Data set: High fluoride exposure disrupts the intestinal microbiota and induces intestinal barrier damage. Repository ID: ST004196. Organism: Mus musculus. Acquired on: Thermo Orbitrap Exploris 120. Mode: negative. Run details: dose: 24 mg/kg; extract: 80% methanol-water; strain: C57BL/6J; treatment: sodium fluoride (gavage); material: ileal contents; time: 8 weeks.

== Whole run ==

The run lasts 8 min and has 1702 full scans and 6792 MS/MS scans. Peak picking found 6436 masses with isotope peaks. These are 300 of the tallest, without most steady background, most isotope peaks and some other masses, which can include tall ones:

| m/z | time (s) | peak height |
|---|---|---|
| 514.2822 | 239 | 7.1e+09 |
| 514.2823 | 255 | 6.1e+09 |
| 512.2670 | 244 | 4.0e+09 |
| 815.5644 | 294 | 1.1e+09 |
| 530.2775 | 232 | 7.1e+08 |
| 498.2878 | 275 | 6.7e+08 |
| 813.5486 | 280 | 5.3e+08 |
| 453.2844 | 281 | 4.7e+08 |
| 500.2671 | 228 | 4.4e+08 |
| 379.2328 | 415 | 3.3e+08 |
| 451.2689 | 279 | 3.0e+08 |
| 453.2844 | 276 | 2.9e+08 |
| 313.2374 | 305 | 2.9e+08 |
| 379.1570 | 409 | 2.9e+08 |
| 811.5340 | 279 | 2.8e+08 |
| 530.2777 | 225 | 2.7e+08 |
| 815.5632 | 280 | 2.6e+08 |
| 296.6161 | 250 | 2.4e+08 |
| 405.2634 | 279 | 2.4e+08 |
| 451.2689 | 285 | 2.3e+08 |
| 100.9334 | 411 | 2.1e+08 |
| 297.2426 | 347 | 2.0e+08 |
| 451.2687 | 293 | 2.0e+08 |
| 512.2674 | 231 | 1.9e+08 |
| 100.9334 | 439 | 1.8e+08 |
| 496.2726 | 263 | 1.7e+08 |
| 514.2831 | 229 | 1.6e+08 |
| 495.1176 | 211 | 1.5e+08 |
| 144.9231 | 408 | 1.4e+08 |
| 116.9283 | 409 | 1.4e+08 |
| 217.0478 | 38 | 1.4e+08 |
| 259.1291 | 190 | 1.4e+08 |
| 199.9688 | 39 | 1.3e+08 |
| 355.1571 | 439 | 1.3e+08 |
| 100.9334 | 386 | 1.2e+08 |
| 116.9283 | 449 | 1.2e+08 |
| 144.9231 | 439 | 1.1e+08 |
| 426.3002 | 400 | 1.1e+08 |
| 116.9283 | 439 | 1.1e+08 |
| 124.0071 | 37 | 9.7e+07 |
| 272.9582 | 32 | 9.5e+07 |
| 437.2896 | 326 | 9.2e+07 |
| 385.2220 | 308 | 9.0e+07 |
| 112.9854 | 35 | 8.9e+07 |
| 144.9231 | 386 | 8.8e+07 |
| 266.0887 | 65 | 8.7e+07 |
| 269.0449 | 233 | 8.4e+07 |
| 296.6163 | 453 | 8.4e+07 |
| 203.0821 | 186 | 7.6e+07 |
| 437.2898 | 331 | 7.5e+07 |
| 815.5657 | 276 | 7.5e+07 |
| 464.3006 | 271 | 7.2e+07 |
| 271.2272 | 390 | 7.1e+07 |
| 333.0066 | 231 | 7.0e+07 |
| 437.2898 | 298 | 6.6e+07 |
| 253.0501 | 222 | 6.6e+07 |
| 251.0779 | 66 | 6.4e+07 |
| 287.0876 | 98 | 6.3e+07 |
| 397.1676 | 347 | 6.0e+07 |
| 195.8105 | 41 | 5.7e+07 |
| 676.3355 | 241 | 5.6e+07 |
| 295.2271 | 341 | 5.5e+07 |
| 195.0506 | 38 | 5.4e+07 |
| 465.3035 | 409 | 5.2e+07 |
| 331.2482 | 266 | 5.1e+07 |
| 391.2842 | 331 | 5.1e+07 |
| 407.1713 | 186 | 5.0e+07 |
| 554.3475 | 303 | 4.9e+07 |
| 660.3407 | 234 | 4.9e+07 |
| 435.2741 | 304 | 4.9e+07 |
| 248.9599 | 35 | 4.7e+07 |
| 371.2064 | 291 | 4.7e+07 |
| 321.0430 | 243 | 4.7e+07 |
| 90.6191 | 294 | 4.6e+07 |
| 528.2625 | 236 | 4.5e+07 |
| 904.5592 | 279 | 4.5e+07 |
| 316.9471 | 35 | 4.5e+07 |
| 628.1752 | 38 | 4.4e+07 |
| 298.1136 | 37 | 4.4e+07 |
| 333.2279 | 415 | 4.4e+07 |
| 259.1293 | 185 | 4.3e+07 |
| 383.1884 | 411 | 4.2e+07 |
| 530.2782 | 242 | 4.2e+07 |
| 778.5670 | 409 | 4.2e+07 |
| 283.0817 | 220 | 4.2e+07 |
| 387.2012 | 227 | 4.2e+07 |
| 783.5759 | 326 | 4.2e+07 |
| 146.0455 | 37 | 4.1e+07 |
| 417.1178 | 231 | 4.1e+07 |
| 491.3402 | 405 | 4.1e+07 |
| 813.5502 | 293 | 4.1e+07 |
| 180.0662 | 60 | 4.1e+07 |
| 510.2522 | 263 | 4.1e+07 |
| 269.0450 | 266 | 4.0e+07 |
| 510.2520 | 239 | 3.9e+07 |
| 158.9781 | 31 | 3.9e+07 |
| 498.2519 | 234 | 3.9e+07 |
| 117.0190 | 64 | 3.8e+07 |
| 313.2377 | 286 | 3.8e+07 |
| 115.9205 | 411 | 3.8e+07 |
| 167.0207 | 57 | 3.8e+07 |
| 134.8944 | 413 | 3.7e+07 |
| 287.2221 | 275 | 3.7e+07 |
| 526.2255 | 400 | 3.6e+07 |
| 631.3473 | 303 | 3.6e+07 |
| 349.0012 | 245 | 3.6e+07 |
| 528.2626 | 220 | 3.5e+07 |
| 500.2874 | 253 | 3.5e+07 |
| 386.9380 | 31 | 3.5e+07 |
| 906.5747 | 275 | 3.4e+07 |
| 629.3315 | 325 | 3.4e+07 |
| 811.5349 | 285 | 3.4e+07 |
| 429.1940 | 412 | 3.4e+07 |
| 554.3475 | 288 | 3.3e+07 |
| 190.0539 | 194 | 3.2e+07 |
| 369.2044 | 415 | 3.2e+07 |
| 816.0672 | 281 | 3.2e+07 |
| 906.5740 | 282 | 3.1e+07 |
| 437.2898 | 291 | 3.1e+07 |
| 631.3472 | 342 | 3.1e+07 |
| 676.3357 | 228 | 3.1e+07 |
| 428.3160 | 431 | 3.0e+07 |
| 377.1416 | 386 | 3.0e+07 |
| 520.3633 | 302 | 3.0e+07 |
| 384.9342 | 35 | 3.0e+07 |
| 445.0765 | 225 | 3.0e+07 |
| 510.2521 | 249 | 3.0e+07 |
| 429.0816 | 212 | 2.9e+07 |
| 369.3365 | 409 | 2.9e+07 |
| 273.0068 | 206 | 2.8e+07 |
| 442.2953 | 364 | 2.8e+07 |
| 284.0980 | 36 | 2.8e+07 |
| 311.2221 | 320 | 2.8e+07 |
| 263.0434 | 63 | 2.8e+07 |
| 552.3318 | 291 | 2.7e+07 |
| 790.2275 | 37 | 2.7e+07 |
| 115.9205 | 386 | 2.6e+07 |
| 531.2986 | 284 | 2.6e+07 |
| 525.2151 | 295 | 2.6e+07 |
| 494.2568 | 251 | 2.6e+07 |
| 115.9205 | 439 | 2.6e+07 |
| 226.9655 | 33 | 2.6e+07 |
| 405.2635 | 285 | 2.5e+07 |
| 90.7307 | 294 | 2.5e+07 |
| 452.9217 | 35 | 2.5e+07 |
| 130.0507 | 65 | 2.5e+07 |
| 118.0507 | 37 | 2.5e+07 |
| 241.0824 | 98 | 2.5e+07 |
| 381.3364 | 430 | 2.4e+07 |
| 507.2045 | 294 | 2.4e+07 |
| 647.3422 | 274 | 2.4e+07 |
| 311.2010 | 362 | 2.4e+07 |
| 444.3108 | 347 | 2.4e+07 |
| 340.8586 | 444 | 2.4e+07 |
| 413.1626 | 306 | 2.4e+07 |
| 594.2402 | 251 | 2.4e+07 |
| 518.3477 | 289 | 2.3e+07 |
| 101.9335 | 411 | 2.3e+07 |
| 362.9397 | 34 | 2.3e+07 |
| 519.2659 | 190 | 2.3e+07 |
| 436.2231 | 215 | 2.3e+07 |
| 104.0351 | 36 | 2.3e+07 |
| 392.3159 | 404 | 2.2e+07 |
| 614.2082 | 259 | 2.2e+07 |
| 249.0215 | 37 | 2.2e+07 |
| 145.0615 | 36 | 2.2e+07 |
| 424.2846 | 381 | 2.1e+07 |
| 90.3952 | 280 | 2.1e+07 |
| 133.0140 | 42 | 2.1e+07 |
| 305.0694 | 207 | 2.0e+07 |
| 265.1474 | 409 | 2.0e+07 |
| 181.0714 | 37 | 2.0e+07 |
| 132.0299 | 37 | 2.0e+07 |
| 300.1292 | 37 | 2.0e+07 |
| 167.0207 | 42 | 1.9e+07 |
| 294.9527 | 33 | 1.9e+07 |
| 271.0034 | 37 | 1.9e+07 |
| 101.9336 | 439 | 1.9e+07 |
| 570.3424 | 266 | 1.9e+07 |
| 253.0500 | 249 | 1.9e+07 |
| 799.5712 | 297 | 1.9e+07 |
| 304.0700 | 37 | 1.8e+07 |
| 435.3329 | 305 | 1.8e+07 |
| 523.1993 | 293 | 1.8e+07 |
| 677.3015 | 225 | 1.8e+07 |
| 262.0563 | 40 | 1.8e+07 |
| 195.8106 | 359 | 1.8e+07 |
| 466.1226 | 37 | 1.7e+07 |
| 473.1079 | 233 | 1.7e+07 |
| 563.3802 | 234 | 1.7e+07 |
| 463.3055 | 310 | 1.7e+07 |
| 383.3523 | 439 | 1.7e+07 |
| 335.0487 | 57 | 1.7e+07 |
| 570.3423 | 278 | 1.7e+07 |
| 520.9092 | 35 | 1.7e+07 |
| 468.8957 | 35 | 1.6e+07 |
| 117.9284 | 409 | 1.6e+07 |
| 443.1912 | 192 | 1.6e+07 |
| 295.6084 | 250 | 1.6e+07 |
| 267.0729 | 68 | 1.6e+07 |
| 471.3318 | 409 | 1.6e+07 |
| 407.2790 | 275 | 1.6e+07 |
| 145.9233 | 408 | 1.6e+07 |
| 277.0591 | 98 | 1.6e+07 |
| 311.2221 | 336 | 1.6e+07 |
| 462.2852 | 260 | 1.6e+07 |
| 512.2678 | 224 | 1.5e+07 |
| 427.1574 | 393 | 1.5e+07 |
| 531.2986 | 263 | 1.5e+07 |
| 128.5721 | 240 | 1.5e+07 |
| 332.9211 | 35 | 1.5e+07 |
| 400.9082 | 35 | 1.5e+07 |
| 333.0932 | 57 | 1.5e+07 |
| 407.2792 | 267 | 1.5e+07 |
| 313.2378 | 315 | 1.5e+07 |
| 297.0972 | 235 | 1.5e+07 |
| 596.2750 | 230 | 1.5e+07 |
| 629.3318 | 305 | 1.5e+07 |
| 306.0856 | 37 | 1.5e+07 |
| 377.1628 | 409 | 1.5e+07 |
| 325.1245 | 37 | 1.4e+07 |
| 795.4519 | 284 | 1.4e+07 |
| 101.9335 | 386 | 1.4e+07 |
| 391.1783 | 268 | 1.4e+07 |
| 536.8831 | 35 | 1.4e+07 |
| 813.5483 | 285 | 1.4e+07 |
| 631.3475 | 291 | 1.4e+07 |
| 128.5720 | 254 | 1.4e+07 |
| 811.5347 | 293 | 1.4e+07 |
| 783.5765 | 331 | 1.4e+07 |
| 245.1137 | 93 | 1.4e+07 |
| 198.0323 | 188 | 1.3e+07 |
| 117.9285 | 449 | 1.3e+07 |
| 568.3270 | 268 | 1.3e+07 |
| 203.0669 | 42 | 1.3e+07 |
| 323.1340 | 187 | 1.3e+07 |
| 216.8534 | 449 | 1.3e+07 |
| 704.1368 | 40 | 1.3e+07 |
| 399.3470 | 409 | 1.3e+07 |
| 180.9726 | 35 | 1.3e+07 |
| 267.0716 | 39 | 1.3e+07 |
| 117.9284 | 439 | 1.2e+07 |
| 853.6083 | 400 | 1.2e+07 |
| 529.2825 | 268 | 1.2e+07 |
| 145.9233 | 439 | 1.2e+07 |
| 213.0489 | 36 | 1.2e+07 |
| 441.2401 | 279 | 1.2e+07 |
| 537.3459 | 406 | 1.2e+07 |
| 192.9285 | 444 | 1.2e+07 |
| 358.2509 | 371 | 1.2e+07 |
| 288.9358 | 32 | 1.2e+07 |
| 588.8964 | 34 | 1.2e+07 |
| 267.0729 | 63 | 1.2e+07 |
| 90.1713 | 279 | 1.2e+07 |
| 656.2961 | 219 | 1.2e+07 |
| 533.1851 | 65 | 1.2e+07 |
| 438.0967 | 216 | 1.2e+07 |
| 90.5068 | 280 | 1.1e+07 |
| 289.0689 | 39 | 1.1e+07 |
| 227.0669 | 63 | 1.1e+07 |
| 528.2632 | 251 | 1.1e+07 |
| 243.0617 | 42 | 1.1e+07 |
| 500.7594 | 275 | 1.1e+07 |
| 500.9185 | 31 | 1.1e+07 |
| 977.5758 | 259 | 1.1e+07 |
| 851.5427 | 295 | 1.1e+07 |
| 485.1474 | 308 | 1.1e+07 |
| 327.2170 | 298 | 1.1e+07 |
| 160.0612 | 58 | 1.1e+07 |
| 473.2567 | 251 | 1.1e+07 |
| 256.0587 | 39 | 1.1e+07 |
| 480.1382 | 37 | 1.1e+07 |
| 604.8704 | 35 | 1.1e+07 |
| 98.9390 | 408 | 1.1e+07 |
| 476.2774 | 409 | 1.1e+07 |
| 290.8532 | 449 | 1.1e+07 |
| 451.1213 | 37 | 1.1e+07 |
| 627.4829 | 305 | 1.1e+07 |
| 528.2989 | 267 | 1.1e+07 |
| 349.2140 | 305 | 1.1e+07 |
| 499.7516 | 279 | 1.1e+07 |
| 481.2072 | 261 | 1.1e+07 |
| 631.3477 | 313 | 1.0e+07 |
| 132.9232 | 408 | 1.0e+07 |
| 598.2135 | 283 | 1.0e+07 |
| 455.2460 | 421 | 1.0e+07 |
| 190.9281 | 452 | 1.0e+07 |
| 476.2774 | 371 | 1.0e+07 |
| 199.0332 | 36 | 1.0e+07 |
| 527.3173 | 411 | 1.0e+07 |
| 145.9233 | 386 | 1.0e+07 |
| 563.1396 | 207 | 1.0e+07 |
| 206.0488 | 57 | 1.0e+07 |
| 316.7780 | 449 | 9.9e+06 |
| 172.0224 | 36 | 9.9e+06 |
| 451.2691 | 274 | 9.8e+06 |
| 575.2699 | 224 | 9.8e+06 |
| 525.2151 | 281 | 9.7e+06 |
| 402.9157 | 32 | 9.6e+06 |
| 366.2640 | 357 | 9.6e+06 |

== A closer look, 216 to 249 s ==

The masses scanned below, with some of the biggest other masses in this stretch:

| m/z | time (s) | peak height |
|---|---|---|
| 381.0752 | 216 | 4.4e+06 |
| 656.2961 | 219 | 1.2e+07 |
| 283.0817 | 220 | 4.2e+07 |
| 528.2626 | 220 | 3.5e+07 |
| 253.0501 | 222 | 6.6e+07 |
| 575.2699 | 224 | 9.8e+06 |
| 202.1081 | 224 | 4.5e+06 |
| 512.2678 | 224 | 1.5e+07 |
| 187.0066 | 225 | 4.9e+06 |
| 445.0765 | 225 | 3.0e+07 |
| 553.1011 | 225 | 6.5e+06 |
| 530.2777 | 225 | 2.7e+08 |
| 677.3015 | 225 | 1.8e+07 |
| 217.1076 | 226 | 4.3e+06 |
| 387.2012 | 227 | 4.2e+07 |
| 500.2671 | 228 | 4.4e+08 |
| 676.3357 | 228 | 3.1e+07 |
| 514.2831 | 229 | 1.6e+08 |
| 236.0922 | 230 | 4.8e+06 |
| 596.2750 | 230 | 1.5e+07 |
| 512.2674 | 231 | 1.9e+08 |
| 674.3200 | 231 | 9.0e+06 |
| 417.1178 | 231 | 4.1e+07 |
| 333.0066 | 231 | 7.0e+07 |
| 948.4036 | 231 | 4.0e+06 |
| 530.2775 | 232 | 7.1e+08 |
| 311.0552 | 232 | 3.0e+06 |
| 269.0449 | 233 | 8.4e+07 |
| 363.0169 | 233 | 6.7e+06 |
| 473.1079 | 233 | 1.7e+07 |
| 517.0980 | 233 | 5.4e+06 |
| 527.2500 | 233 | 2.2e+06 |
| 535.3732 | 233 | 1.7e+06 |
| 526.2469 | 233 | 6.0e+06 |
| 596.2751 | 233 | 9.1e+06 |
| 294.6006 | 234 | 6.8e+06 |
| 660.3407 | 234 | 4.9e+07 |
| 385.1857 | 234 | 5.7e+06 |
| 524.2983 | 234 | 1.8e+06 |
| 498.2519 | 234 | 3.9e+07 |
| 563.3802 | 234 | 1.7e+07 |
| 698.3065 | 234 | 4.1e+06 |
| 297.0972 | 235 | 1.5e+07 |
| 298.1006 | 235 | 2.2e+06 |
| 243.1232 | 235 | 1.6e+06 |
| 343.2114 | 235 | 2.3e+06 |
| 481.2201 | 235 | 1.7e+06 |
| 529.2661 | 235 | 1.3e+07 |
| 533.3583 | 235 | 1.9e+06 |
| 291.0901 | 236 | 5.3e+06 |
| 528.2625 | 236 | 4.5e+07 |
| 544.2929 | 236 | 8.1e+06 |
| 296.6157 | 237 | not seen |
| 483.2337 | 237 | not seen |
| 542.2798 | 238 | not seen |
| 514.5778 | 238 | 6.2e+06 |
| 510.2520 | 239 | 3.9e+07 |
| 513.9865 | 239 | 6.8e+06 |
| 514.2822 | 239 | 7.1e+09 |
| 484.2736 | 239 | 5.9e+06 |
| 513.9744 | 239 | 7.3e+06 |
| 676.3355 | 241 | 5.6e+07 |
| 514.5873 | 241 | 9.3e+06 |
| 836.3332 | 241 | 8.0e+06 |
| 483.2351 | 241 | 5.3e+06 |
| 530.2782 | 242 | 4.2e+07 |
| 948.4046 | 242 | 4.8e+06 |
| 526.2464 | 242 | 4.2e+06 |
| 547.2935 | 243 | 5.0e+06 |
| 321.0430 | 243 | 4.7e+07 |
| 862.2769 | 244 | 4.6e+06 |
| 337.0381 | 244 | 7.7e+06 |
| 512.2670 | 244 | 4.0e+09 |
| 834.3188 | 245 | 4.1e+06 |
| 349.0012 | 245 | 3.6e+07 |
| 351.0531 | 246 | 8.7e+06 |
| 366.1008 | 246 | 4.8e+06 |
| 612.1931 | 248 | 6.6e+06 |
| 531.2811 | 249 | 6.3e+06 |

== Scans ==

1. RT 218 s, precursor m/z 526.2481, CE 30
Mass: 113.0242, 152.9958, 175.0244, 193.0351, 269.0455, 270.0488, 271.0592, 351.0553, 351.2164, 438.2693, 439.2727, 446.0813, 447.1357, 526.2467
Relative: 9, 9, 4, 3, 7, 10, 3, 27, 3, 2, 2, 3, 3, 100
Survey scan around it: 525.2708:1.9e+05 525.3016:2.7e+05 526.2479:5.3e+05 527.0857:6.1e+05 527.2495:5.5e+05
Formula: undetermined. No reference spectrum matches.

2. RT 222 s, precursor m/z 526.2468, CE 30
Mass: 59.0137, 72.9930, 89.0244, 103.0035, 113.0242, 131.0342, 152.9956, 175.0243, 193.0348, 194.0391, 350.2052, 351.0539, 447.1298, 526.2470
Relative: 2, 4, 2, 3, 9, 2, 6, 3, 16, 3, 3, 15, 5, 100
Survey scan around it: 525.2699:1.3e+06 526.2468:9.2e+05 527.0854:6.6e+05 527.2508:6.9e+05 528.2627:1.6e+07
Formula: undetermined. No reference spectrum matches.

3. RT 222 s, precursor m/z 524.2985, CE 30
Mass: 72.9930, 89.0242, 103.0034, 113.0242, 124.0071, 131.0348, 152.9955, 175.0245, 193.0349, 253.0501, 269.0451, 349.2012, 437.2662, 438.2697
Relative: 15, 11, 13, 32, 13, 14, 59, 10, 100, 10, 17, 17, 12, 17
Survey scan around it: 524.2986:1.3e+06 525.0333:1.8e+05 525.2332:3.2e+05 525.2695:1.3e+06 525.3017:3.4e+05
The ion is C24H47NO9P-. (p = 0.97).
Peak formulas, by exact mass: 72.9930 = C2HO3- | 89.0242 = C3H5O3- | 103.0034 = C3H3O4- | 113.0242 = C5H5O3- | 131.0348 = C5H7O4- | 152.9955 = C3H6O5P- | 175.0245 = C6H7O6- | 437.2662 = C21H42O7P- (loss of C3H5NO2)

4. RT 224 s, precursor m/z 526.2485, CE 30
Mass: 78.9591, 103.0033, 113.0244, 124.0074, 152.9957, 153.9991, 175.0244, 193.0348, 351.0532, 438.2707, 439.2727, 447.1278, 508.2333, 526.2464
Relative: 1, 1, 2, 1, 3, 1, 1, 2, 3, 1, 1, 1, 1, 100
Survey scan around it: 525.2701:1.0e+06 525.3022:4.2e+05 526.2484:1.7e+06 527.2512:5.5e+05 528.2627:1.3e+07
Formula: undetermined. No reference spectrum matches.

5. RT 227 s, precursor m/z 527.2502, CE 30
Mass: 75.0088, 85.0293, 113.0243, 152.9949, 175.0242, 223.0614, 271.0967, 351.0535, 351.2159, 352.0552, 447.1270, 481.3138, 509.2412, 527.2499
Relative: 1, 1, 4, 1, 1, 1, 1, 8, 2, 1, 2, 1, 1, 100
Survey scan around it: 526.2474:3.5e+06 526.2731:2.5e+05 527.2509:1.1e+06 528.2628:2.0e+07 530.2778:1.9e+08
Formula: undetermined. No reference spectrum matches.

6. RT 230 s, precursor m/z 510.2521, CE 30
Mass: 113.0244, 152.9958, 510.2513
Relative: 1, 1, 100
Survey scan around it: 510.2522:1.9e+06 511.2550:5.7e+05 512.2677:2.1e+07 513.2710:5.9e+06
Best ion formula, uncertain: C26H40NO7S-. Another ion of the same compound would help confirm this.

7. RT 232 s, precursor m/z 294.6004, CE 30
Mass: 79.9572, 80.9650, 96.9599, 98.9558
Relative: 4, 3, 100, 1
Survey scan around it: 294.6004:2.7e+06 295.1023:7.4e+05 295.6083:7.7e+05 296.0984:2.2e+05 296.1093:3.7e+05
Reads as multiply charged ion. Another ion of the same compound would help confirm this. (p = 0.90)

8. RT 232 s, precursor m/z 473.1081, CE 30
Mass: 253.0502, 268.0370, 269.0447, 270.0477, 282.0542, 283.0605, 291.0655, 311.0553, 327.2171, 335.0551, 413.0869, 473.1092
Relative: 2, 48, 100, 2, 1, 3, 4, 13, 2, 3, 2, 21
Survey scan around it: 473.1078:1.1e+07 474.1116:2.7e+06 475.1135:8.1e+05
The ion is C23H21O11-. (p = 1.00).
Peak formulas, by exact mass: 268.0370 = C15H8O5-• | 269.0447 = C15H9O5- | 291.0655 = C18H11O4- (loss of C5H10O7) | 311.0553 = C17H11O6- (loss of C6H10O5) | 473.1092 = C23H21O11- (precursor)

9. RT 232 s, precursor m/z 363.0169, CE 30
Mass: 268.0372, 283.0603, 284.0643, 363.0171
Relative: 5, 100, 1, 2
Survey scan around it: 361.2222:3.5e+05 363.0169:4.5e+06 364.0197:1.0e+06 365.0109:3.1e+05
Likely formula C16H12O8S ([M-H]-, ion C16H11O8S-). (p = 0.96).
Peak formulas, by exact mass: 283.0603 = C16H11O5- (loss of SO3) | 363.0171 = C16H11O8S- (precursor)

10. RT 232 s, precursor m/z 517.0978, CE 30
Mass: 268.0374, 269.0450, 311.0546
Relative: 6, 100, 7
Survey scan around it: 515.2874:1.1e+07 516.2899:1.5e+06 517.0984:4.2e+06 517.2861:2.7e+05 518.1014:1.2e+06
Likely O=C(O)CC(=O)OCC1OC(Oc2cc(O)c3c(=O)cc(-c4ccc(O)cc4)oc3c2)C(O)C(O)C1O or a close isomer (C24H22O13, [M-H]-). (p = 0.87).
Peak formulas, by exact mass: 269.0450 = C15H9O5- | 311.0546 = C17H11O6-

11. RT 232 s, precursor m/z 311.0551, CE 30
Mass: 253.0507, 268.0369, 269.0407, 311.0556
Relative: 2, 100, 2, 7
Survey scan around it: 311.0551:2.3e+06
Comes out with scan 8, whose fragments include this mass, so it may be a piece broken off in the ion source. Without that clue: Likely formula C17H12O6 ([M-H]-, ion C17H11O6-). (p = 1.00).
Peak formulas, by exact mass: 268.0369 = C15H8O5-• | 311.0556 = C17H11O6- (precursor)

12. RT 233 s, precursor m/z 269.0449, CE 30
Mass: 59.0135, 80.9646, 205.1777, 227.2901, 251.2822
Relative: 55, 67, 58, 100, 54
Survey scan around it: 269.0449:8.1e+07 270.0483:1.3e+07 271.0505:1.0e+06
The ion is C15H9O5-. Possibly formed in the source. Some main peaks are unassigned, so the spectrum may be mixed.

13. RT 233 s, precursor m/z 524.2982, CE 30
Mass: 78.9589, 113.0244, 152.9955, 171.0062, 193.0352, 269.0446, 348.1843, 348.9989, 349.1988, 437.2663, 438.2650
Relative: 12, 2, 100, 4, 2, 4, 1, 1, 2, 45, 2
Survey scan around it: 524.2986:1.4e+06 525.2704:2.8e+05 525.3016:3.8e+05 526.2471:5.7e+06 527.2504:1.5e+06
Tentatively the lipid LPS 18:0 (C24H48NO9P, [M-H]-). (p = 0.65).
Peak formulas, by exact mass: 78.9589 = O3P- | 152.9955 = C3H6O5P- | 437.2663 = C21H42O7P- (loss of C3H5NO2)

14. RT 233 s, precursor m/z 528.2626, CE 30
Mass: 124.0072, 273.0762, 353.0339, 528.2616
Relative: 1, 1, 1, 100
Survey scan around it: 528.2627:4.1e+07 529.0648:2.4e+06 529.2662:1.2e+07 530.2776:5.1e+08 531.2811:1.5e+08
Best ion formula, uncertain: C26H42NO8S-. This scan alone may not settle the call. (p = 0.82).
Peak formulas, by exact mass: 124.0072 = C2H6NO3S- | 273.0762 = C15H13O5- | 528.2616 = C26H42NO8S- (precursor)
Chance of each structure for C26H43NO8S [M-H]-: CC(C=CC(=O)NCCS(=O)(=O)O)C1CCC2C3C(O)C(O)C4CC(O)CCC4(C)C3CC(O)C12C: 19% | CC(CCC(=O)NCCS(=O)(=O)O)C1CCC2C3C(O)C(O)C4CC(=O)CCC4(C)C3CC(O)C12C: 3% | something else: 78%

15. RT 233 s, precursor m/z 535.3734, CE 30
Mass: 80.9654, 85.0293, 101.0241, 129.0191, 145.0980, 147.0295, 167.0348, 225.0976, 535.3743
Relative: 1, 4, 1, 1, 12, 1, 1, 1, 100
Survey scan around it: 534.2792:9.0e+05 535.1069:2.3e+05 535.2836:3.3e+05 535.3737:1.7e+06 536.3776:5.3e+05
Likely formula C30H52N2O6 ([M-H]-, ion C30H51N2O6-). This scan alone may not settle the call. (p = 0.71).
Peak formulas, by exact mass: 85.0293 = C4H5O2- | 101.0241 = C4H5O3- | 129.0191 = C5H5O4- | 145.0980 = C6H13N2O2- | 147.0295 = C5H7O5- | 167.0348 = C8H7O4- | 535.3743 = C30H51N2O6- (precursor)
Chance of each structure for C30H52N2O6 [M-H]-: CC(CCC(=O)NCCCCC(N)C(=O)O)C1CCC2C3C(O)CC4CC(O)CCC4(C)C3CC(O)C12C (in silico): 9% | Lys-CA, CC(CCC(=O)NC(CCCCN)C(=O)O)C1CCC2C3C(O)CC4CC(O)CCC4(C)C3CC(O)C12C: 8% | something else: 83%

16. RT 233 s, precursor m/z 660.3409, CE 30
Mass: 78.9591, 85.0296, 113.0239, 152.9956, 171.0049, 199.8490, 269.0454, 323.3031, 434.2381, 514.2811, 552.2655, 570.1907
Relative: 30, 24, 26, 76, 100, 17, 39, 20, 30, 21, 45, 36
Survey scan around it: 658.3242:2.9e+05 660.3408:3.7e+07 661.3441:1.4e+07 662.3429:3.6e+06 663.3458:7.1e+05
Formula: undetermined. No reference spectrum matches.

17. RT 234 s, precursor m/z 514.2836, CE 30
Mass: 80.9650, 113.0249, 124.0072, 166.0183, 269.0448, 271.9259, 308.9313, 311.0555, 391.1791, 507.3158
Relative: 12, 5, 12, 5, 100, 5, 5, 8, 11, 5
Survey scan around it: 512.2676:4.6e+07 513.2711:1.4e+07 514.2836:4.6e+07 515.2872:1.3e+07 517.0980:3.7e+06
Best ion formula, uncertain: C26H44NO7S-.

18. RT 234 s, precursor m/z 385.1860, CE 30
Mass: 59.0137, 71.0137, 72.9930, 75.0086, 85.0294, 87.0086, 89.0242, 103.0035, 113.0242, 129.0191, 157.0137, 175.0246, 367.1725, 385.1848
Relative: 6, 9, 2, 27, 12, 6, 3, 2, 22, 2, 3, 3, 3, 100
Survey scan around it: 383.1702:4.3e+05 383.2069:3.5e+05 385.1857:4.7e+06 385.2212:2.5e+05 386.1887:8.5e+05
Likely formula C19H30O8 ([M-H]-, ion C19H29O8-). (p = 0.99).
Peak formulas, by exact mass: 59.0137 = C2H3O2- | 71.0137 = C3H3O2- | 72.9930 = C2HO3- | 75.0086 = C2H3O3- | 85.0294 = C4H5O2- | 87.0086 = C3H3O3- | 89.0242 = C3H5O3- | 103.0035 = C3H3O4- | 113.0242 = C5H5O3- | 129.0191 = C5H5O4- | 157.0137 = C6H5O5- | 175.0246 = C6H7O6- | 385.1848 = C19H29O8- (precursor)

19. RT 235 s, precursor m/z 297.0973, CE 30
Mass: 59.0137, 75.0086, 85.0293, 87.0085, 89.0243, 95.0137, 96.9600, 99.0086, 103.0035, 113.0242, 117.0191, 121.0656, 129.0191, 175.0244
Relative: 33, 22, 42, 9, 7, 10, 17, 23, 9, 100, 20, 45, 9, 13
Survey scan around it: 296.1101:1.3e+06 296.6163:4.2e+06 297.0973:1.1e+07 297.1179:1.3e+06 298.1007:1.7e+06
[M-H]- of C14H18O7; a weak lead is Cc1ccc(OC2OC(C(=O)O)C(O)C(O)C2O)cc1C or something close to it. (p = 0.51).
Peak formulas, by exact mass: 59.0137 = C2H3O2- | 75.0086 = C2H3O3- | 85.0293 = C4H5O2- | 87.0085 = C3H3O3- | 89.0243 = C3H5O3- | 95.0137 = C5H3O2- | 99.0086 = C4H3O3- (loss of C10H14O4) | 103.0035 = C3H3O4- (loss of C11H14O3) | 113.0242 = C5H5O3- (loss of C9H12O4) | 117.0191 = C4H5O4- (loss of C10H12O3) | 121.0656 = C8H9O- (loss of C6H8O6) | 129.0191 = C5H5O4- (loss of C9H12O3) | 175.0244 = C6H7O6- (loss of C8H10O)

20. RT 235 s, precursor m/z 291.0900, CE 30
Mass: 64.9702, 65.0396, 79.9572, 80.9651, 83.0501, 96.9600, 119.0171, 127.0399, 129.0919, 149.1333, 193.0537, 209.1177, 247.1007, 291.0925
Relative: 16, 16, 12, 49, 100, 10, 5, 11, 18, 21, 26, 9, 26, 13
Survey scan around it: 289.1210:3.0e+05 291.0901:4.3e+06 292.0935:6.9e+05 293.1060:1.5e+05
Likely formula C12H20O6S ([M-H]-, ion C12H19O6S-). (p = 0.97).
Peak formulas, by exact mass: 64.9702 = HO2S- | 65.0396 = C5H5- | 80.9651 = HO3S- | 83.0501 = C5H7O- | 96.9600 = HO4S- (loss of C12H18O2) | 119.0171 = C4H7O2S- (loss of C8H12O4) | 127.0399 = C6H7O3- (loss of C6H12O3S) | 129.0919 = C7H13O2- (loss of C5H6O4S) | 149.1333 = C11H17- (loss of CH2O6S) | 193.0537 = C7H13O4S- (loss of C5H6O2) | 209.1177 = C12H17O3- (loss of H2O3S) | 247.1007 = C11H19O4S- (loss of CO2) | 291.0925 = C12H19O6S- (precursor)

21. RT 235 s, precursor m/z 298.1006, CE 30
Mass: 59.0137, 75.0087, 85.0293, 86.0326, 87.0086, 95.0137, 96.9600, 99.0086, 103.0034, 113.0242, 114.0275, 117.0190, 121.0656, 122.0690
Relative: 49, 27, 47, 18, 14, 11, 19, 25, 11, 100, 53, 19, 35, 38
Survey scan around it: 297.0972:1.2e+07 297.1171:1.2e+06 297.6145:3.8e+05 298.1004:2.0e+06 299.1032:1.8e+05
[M-H]- of C14H18O7; a weak lead is Cc1ccc(OC2OC(C(=O)O)C(O)C(O)C2O)cc1C or something close to it. What was isolated is the M+1 isotope of that ion. (p = 0.51)

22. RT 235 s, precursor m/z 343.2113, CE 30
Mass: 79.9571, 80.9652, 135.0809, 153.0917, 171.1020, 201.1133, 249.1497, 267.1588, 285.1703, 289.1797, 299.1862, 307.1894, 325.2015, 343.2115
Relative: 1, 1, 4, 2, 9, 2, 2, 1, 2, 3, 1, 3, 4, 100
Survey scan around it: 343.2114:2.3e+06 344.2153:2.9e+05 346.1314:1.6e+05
The ion is C18H31O6-. (p = 1.00).
Peak formulas, by exact mass: 135.0809 = C9H11O- | 153.0917 = C9H13O2- (loss of C9H18O4) | 171.1020 = C9H15O3- (loss of C9H16O3) | 201.1133 = C10H17O4- (loss of C8H14O2) | 249.1497 = C15H21O3- | 267.1588 = C15H23O4- (loss of C3H8O2) | 285.1703 = C15H25O5- (loss of C3H6O) | 289.1797 = C18H25O3- (loss of 3 H2O) | 299.1862 = C16H27O5- (loss of C2H4O) | 325.2015 = C18H29O5- (loss of H2O) | 343.2115 = C18H31O6- (precursor)

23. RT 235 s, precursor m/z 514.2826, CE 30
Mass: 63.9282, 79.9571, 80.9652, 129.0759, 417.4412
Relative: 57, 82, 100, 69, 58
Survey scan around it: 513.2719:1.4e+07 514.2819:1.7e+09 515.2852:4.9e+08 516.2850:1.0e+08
Likely Taurocholic acid, CC(CCC(=O)NCCS(=O)(=O)O)C1CCC2C3C(O)CC4CC(O)CCC4(C)C3CC(O)C12C or a close isomer (C26H45NO7S, [M-H]-).

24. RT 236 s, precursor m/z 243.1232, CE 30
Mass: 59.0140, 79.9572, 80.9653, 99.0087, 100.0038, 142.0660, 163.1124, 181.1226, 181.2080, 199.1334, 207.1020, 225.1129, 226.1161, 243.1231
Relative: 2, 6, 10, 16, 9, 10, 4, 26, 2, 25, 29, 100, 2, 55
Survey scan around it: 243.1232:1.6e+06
Level 2: 4-Oxododecanedioic acid | C12H20O5 | [M-H]- | O=C(O)CCCCCCCC(=O)CCC(=O)O.
Peak formulas, by exact mass: 59.0140 = C2H3O2- acetate or sugar cross-ring ion | 99.0087 = C4H3O3- from *C(=O)CCC(=O)O | 163.1124 = C11H15O- (loss of CH4O4) | 181.1226 = C11H17O2- (loss of CH2O3) | 199.1334 = C11H19O3- (loss of CO2) | 207.1020 = C12H15O3- (loss of 2 H2O) | 225.1129 = C12H17O4- (loss of H2O) | 243.1231 = C12H19O5- (precursor)

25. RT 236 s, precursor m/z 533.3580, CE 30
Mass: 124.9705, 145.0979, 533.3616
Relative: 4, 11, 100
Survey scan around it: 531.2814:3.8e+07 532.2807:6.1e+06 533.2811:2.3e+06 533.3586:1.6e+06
Likely formula C30H50N2O6 ([M-H]-, ion C30H49N2O6-). This scan alone may not settle the call. (p = 0.91) The spectrum may be mixed.
Peak formulas, by exact mass: 145.0979 = C6H13N2O2- | 533.3616 = C30H49N2O6- (precursor)
Chance of each structure for C30H50N2O6 [M-H]-: CC(CCC(=O)NC(CCCCN)C(=O)O)C1CCC2C3C(O)CC4CC(O)CCC4(C)C3CC(=O)C12C (in silico): 8% | CC(CCC(=O)NC(CCCCN)C(=O)O)C1CCC2C3C(=O)C(O)C4CC(O)CCC4(C)C3CCC12C (in silico): 5% | something else: 87%

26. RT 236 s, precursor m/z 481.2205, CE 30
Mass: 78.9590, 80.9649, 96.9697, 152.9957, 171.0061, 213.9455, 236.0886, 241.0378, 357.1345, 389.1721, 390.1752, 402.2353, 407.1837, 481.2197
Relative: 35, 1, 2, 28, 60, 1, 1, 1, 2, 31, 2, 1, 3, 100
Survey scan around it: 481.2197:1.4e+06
Likely formula C21H39O10P ([M-H]-, ion C21H38O10P-). (p = 0.76).
Peak formulas, by exact mass: 78.9590 = O3P- | 152.9957 = C3H6O5P- | 171.0061 = C3H8O6P- | 389.1721 = C18H30O7P- (loss of C3H8O3) | 407.1837 = C18H32O8P- (loss of C3H6O2) | 481.2197 = C21H38O10P- (precursor)

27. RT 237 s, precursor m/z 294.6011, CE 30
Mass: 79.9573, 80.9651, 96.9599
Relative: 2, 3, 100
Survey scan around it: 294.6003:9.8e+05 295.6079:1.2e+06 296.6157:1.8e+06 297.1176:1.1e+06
Reads as multiply charged ion. Another ion of the same compound would help confirm this. (p = 0.90)

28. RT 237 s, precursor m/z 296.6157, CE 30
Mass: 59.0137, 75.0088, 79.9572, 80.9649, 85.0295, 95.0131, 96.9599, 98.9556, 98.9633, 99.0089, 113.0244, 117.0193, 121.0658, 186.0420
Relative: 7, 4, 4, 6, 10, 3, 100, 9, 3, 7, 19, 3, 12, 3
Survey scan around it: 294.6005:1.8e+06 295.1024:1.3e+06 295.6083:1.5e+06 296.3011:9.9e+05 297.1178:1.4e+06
Reads as inorganic or metal-containing ion. (p = 0.80)

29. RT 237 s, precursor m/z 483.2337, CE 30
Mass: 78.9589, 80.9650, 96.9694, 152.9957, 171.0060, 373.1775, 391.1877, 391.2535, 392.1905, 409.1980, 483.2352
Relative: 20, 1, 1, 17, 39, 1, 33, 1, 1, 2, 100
Likely formula C21H41O10P ([M-H]-, ion C21H40O10P-). (p = 0.80).
Peak formulas, by exact mass: 78.9589 = O3P- | 152.9957 = C3H6O5P- | 171.0060 = C3H8O6P- | 391.1877 = C18H32O7P- (loss of C3H8O3) | 409.1980 = C18H34O8P- (loss of C3H6O2) | 483.2352 = C21H40O10P- (precursor)

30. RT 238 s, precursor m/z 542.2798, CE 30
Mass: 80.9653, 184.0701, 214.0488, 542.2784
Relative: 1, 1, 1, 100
Best ion formula, uncertain: C27H44NO8S-. This scan alone may not settle the call. (p = 0.65).
Peak formulas, by exact mass: 80.9653 = HO3S- | 214.0488 = C9H10O6-• | 542.2784 = C27H44NO8S- (precursor)

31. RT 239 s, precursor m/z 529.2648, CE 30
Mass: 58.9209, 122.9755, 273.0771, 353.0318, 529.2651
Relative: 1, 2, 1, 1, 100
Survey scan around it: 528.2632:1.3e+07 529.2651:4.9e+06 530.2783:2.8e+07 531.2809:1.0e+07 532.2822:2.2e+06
Best ion formula, uncertain: C26H42NO8S-. What was isolated is the M+1 isotope of that ion. (p = 0.53)

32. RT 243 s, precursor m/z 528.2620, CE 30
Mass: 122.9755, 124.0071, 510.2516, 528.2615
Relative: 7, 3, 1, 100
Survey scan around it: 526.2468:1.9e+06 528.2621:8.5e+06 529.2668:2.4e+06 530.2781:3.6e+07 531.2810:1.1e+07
Best ion formula, uncertain: C26H42NO8S-. (p = 0.52).
Peak formulas, by exact mass: 122.9755 = C2H3O4S- | 124.0071 = C2H6NO3S- | 510.2516 = C26H40NO7S- (loss of H2O) | 528.2615 = C26H42NO8S- (precursor)

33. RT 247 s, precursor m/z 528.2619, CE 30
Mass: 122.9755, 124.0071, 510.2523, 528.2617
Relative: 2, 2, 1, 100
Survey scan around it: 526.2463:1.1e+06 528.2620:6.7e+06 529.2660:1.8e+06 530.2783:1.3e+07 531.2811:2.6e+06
Best ion formula, uncertain: C26H42NO8S-. (p = 0.52).
Peak formulas, by exact mass: 122.9755 = C2H3O4S- | 124.0071 = C2H6NO3S- | 510.2523 = C26H40NO7S- (loss of H2O) | 528.2617 = C26H42NO8S- (precursor)

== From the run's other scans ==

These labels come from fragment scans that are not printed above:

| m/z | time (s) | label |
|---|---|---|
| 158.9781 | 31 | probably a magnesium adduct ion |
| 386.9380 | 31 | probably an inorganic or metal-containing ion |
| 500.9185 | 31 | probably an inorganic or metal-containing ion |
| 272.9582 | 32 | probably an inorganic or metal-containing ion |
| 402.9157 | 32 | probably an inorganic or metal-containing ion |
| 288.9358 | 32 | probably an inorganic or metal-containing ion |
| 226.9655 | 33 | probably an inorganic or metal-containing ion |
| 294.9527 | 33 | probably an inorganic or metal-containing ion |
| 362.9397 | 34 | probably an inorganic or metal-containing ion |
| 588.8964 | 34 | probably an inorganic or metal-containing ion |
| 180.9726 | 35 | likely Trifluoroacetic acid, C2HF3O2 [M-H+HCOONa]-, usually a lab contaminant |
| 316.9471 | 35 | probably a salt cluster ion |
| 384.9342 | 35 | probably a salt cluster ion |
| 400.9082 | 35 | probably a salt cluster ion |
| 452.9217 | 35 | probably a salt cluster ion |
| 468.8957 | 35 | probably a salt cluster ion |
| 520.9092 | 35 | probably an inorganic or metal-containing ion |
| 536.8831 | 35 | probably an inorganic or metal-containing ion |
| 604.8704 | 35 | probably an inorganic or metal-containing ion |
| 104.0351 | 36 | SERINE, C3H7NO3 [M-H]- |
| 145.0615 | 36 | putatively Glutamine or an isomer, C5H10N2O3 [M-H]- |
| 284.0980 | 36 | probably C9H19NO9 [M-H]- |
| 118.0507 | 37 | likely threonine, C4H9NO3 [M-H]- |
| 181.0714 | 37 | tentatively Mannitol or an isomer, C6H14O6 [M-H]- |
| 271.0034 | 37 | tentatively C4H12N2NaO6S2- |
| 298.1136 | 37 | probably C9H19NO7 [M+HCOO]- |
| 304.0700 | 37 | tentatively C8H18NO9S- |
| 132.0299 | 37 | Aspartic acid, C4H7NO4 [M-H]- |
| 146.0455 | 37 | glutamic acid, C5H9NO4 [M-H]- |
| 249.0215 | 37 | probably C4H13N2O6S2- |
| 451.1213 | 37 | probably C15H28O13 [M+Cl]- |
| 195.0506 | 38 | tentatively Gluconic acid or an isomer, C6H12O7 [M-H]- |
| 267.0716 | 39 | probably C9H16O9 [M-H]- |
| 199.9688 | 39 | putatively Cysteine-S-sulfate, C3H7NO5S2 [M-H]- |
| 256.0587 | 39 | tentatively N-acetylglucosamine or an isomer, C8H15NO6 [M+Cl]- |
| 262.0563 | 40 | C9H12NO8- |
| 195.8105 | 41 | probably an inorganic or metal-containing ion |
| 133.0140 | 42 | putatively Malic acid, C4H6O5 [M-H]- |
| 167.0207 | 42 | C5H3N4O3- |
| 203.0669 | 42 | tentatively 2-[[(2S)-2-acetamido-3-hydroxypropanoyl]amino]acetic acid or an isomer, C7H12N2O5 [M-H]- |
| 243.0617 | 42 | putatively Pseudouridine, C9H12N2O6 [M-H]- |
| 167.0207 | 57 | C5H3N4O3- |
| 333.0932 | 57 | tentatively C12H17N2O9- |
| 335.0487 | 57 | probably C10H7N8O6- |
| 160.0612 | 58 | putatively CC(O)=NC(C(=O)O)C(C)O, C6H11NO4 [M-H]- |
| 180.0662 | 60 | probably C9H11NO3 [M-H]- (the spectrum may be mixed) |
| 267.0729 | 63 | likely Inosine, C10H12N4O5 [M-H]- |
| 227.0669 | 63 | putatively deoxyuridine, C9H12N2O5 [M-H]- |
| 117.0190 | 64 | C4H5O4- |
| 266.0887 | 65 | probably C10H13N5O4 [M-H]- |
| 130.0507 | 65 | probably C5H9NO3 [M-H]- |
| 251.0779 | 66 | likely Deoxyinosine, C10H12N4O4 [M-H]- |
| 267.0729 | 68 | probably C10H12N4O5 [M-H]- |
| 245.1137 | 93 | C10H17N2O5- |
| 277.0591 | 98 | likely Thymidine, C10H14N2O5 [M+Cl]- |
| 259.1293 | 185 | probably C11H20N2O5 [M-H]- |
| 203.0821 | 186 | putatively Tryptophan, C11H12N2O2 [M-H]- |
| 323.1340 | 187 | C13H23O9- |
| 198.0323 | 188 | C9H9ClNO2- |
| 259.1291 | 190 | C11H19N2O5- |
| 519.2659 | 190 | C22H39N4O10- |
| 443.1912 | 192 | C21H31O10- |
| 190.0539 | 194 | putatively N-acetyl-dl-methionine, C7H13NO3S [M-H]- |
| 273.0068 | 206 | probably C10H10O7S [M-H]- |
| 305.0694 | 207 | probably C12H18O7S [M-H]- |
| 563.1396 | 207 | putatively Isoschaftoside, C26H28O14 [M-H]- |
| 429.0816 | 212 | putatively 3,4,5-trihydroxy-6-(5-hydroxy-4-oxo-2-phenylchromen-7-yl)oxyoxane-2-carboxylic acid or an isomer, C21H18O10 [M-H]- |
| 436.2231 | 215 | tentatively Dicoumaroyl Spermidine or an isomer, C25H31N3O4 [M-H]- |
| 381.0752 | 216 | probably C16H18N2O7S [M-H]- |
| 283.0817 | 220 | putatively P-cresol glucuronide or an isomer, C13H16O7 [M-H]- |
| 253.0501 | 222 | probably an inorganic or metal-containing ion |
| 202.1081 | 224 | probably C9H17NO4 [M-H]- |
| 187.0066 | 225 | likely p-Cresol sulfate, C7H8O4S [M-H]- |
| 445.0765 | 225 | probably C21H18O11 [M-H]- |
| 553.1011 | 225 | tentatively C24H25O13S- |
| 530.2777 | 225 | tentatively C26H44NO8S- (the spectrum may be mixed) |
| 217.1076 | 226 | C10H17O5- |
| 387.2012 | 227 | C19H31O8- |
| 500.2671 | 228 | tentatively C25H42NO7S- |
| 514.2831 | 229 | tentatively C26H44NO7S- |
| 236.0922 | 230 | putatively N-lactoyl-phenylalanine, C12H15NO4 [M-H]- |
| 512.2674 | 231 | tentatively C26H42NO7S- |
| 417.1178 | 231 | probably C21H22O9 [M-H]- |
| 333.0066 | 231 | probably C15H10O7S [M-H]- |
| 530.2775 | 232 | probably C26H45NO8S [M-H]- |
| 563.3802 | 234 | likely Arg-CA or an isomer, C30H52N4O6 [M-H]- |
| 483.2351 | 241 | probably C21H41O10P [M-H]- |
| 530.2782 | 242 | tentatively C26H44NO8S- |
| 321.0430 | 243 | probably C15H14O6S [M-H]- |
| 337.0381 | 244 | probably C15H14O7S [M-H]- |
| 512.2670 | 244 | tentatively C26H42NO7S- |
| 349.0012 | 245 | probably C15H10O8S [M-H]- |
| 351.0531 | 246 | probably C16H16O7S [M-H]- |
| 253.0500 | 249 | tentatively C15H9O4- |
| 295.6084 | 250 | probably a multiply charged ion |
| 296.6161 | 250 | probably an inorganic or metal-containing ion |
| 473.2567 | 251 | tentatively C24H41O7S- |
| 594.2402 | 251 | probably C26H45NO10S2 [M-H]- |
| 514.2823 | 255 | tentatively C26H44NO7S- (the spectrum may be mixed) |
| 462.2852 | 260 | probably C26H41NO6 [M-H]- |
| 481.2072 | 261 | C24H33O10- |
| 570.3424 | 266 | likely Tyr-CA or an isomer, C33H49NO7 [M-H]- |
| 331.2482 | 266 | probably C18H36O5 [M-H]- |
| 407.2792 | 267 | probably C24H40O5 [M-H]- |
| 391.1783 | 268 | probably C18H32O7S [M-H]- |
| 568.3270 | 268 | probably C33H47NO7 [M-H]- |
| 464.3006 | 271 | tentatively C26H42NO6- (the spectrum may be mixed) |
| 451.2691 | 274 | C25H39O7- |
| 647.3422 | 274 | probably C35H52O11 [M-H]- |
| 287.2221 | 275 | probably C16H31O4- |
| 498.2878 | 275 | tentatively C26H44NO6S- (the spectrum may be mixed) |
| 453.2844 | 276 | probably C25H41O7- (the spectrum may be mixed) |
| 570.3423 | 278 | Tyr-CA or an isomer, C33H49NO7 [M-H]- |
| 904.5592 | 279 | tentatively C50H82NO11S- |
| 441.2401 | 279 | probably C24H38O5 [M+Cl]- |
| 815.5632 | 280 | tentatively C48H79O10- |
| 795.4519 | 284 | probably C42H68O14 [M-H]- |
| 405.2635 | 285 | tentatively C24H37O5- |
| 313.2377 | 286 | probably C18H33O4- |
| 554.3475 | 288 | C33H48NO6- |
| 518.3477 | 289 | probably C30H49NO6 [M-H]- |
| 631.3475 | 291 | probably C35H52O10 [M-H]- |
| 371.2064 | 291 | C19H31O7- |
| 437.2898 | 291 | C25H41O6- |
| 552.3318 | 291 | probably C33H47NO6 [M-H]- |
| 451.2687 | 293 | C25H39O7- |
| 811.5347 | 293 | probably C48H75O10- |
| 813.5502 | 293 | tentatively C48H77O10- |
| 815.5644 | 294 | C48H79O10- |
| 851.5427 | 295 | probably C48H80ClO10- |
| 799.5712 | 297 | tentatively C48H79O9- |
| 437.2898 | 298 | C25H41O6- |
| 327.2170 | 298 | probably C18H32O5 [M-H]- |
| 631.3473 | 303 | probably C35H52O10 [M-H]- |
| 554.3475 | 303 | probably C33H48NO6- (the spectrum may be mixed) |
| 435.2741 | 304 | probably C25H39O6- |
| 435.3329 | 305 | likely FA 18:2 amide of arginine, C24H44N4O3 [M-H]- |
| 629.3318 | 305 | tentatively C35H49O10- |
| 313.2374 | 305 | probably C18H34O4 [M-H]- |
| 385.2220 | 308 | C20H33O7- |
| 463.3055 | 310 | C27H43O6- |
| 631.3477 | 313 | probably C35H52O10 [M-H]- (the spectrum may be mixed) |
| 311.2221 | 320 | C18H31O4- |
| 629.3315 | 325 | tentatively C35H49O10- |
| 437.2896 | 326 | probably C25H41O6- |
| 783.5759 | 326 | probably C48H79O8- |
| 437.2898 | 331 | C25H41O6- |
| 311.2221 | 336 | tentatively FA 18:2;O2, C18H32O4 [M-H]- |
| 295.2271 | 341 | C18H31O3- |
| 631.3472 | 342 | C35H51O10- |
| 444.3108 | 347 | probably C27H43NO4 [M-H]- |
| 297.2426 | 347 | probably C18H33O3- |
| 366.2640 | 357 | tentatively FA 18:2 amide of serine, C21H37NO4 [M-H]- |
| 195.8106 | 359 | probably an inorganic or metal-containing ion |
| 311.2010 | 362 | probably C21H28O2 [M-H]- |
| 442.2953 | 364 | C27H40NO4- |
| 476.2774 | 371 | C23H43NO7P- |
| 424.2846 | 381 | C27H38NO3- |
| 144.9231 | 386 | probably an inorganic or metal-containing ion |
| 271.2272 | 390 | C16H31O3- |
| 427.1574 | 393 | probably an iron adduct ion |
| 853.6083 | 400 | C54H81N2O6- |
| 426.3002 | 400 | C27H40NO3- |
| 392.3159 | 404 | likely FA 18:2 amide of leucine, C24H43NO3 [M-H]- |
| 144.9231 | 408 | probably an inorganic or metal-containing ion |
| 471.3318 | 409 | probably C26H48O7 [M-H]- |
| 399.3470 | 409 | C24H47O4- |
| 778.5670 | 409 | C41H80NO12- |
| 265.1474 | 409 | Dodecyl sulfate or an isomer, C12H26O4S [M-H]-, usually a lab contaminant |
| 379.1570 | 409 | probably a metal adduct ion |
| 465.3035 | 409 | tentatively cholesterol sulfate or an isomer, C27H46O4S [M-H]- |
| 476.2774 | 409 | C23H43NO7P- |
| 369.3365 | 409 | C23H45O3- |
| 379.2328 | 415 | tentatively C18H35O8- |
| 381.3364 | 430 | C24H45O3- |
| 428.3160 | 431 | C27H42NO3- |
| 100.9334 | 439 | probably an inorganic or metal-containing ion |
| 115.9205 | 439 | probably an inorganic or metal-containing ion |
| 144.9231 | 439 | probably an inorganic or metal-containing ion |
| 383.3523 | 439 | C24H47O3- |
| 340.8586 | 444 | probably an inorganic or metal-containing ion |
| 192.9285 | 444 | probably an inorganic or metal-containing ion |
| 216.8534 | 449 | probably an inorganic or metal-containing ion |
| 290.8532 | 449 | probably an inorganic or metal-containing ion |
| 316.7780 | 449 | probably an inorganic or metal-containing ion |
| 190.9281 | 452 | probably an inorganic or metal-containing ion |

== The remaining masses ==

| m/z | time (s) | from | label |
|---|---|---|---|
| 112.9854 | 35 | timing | probably [M-H]- of the molecule that gives 180.9726 (likely Trifluoroacetic acid), usually a lab contaminant |
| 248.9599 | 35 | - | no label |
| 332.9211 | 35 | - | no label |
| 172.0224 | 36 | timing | probably [M-H+HCOONa]- of the molecule that gives 104.0351 (SERINE) |
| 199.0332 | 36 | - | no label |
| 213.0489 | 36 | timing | probably [M-H+HCOONa]- of the molecule that gives 145.0615 (putatively Glutamine or an isomer) |
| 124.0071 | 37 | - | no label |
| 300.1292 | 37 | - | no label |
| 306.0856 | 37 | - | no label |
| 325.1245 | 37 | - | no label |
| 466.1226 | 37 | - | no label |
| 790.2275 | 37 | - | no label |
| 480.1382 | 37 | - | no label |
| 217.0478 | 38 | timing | probably [M+Cl]- of the molecule that gives 181.0714 (tentatively Mannitol or an isomer) |
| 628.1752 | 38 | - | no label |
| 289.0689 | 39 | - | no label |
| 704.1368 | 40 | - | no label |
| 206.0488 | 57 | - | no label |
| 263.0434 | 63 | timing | probably [M+Cl]- of the molecule that gives 227.0669 (putatively deoxyuridine) |
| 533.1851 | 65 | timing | probably [2M-H]- of the molecule that gives 266.0887 (C10H13N5O4) |
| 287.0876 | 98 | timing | probably [M+HCOO]- of the molecule that gives 277.0591 (likely Thymidine) |
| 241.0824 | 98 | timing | probably [M-H]- of the molecule that gives 277.0591 (likely Thymidine) |
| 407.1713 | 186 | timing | probably [2M-H]- of the molecule that gives 203.0821 (putatively Tryptophan) |
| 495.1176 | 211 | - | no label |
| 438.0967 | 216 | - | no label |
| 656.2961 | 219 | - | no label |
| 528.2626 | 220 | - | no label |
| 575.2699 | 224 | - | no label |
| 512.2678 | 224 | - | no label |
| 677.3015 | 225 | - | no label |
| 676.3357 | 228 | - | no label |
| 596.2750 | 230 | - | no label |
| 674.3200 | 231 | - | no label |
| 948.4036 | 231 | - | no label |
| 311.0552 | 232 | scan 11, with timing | C17H11O6-, probably an in-source fragment of the molecule that gives 473.1079 (C23H21O11-) |
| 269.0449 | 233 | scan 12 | probably C15H9O5- (the spectrum may be mixed) |
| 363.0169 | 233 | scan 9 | probably C16H12O8S [M-H]- |
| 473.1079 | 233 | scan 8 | C23H21O11- |
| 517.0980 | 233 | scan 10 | likely O=C(O)CC(=O)OCC1OC(Oc2cc(O)c3c(=O)cc(-c4ccc(O)cc4)oc3c2)C(O)C(O)C1O or an isomer, C24H22O13 [M-H]- |
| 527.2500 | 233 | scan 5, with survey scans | probably an isotope peak of 526.2469 |
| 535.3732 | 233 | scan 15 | probably C30H52N2O6 [M-H]- |
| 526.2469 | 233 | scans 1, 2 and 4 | no label |
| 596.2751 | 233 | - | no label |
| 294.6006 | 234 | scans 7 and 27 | probably a multiply charged ion |
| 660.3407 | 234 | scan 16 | no label |
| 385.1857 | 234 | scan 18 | probably C19H30O8 [M-H]- |
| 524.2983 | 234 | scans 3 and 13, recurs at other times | tentatively LPS 18:0, C24H48NO9P [M-H]- (perhaps background, or a peak's tail) |
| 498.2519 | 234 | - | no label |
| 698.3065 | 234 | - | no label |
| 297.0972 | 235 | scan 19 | tentatively Cc1ccc(OC2OC(C(=O)O)C(O)C(O)C2O)cc1C or an isomer, C14H18O7 [M-H]- |
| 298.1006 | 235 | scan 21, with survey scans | probably an isotope peak of 297.0972 |
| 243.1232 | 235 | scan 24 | putatively 4-Oxododecanedioic acid, C12H20O5 [M-H]- |
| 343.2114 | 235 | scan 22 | C18H31O6- |
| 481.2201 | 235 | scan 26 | probably C21H39O10P [M-H]- |
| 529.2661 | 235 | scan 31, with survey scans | probably an isotope peak of 528.2625 |
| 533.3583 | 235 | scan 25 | probably C30H50N2O6 [M-H]- (the spectrum may be mixed) |
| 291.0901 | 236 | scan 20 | probably C12H20O6S [M-H]- |
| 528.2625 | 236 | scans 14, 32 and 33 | tentatively C26H42NO8S- |
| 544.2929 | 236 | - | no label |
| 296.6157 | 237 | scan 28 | probably an inorganic or metal-containing ion (not in the survey scan, so doubtful) |
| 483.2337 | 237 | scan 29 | probably C21H41O10P [M-H]- (not in the survey scan, so doubtful) |
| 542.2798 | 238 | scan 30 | tentatively C27H44NO8S- (not in the survey scan, so doubtful) |
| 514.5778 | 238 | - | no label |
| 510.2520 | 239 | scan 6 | tentatively C26H40NO7S- |
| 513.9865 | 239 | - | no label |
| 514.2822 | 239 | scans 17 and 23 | likely Taurocholic acid or an isomer, C26H45NO7S [M-H]- |
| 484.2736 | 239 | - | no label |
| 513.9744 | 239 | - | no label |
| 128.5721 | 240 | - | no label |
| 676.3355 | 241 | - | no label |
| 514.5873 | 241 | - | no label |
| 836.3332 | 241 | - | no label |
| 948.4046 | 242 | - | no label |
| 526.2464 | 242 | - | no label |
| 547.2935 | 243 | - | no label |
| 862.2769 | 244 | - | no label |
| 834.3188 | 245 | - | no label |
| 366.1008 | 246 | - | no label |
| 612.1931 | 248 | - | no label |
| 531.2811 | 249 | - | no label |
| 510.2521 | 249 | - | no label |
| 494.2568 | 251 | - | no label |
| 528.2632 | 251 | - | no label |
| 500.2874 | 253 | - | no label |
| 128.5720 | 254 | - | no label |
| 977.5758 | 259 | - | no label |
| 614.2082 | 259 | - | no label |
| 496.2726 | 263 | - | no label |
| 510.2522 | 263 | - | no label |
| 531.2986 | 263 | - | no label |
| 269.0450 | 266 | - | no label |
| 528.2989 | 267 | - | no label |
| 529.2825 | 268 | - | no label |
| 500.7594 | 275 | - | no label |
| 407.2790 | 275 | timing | probably [M-H]- of the molecule that gives 453.2844 (C24H40O5) |
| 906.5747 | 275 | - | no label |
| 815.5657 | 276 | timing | probably [2M-H]- of the molecule that gives 453.2844 (C24H40O5) |
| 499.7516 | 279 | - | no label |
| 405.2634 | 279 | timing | probably [M-H]- of the molecule that gives 441.2401 (C24H38O5) |
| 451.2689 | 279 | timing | probably [M+HCOO]- of the molecule that gives 441.2401 (C24H38O5) |
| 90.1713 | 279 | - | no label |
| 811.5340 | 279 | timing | probably [2M-H]- of the molecule that gives 441.2401 (C24H38O5) |
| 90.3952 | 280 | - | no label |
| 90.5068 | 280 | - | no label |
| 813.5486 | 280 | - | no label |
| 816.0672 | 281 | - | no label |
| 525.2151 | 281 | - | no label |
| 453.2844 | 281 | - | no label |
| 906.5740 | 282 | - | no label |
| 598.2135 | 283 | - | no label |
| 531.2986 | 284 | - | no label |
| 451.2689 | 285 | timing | probably [M+HCOO]- of the molecule that gives 405.2635 (tentatively C24H38O5) |
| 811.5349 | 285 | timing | probably [2M-H]- of the molecule that gives 405.2635 (tentatively C24H38O5) |
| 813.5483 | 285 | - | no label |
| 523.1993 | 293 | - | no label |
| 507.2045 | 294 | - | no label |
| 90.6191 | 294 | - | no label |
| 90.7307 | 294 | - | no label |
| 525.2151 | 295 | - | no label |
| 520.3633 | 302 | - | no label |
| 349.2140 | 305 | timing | probably [M+Cl]- of the molecule that gives 313.2374 (C18H34O4) |
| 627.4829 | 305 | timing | probably [2M-H]- of the molecule that gives 313.2374 (C18H34O4) |
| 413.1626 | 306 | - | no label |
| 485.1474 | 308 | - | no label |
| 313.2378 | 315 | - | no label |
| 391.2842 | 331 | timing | probably [M-H]- of the molecule that gives 437.2898 (C24H40O4) |
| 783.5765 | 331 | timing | probably [2M-H]- of the molecule that gives 437.2898 (C24H40O4) |
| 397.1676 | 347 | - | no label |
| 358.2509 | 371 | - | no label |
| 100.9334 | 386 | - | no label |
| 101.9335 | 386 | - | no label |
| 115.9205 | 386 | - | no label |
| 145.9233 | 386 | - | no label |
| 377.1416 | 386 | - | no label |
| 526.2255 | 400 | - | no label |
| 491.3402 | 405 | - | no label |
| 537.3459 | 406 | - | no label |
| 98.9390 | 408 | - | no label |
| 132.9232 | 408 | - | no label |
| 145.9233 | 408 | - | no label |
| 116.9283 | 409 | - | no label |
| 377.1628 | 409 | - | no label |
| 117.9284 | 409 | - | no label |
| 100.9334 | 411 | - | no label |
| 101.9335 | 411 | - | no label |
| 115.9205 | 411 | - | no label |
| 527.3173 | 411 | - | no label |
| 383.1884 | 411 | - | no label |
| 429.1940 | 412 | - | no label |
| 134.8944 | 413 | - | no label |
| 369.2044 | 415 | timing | probably [M+Cl]- of the molecule that gives 379.2328 (tentatively C17H34O6) |
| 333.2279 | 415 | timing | probably [M-H]- of the molecule that gives 379.2328 (tentatively C17H34O6) |
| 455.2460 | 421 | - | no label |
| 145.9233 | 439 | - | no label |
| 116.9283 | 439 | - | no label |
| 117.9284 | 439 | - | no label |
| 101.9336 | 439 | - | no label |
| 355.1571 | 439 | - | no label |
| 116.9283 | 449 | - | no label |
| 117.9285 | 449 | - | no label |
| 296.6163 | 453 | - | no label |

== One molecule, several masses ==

- At 35 s, 2 masses probably come from one molecule, likely Trifluoroacetic acid (C2HF3O2), usually a lab contaminant: 180.9726 [M-H+HCOONa]- and 112.9854 [M-H]-.
- At 36 s, 2 masses probably come from one molecule, SERINE (C3H7NO3): 104.0351 [M-H]- and 172.0224 [M-H+HCOONa]-.
- At 36 s, 2 masses probably come from one molecule, putatively Glutamine or an isomer (C5H10N2O3): 145.0615 [M-H]- and 213.0489 [M-H+HCOONa]-.
- At 37 s, 2 masses probably come from one molecule, tentatively Mannitol or an isomer (C6H14O6): 181.0714 [M-H]- and 217.0478 [M+Cl]-.
- At 63 s, 2 masses probably come from one molecule, putatively deoxyuridine (C9H12N2O5): 227.0669 [M-H]- and 263.0434 [M+Cl]-.
- At 65 s, 2 masses probably come from one molecule, C10H13N5O4: 266.0887 [M-H]- and 533.1851 [2M-H]-.
- At 98 s, 3 masses probably come from one molecule, likely Thymidine (C10H14N2O5): 277.0591 [M+Cl]-, 241.0824 [M-H]- and 287.0876 [M+HCOO]-.
- At 186 s, 2 masses probably come from one molecule, putatively Tryptophan (C11H12N2O2): 203.0821 [M-H]- and 407.1713 [2M-H]-.
- At 276 s, 3 masses probably come from one molecule, C24H40O5: 453.2844 [M+HCOO]-, 407.2790 [M-H]- and 815.5657 [2M-H]-.
- At 279 s, 4 masses probably come from one molecule, C24H38O5: 441.2401 [M+Cl]-, 405.2634 [M-H]-, 451.2689 [M+HCOO]- and 811.5340 [2M-H]-.
- At 285 s, 3 masses probably come from one molecule, C24H38O5: 405.2635 [M-H]-, 451.2689 [M+HCOO]- and 811.5349 [2M-H]-.
- At 305 s, 3 masses probably come from one molecule, C18H34O4: 313.2374 [M-H]-, 349.2140 [M+Cl]- and 627.4829 [2M-H]-.
- At 331 s, 3 masses probably come from one molecule, C24H40O4: 437.2898 [M+HCOO]-, 391.2842 [M-H]- and 783.5765 [2M-H]-.
- At 415 s, 3 masses probably come from one molecule, C17H34O6: 379.2328 [M+HCOO]-, 333.2279 [M-H]- and 369.2044 [M+Cl]-.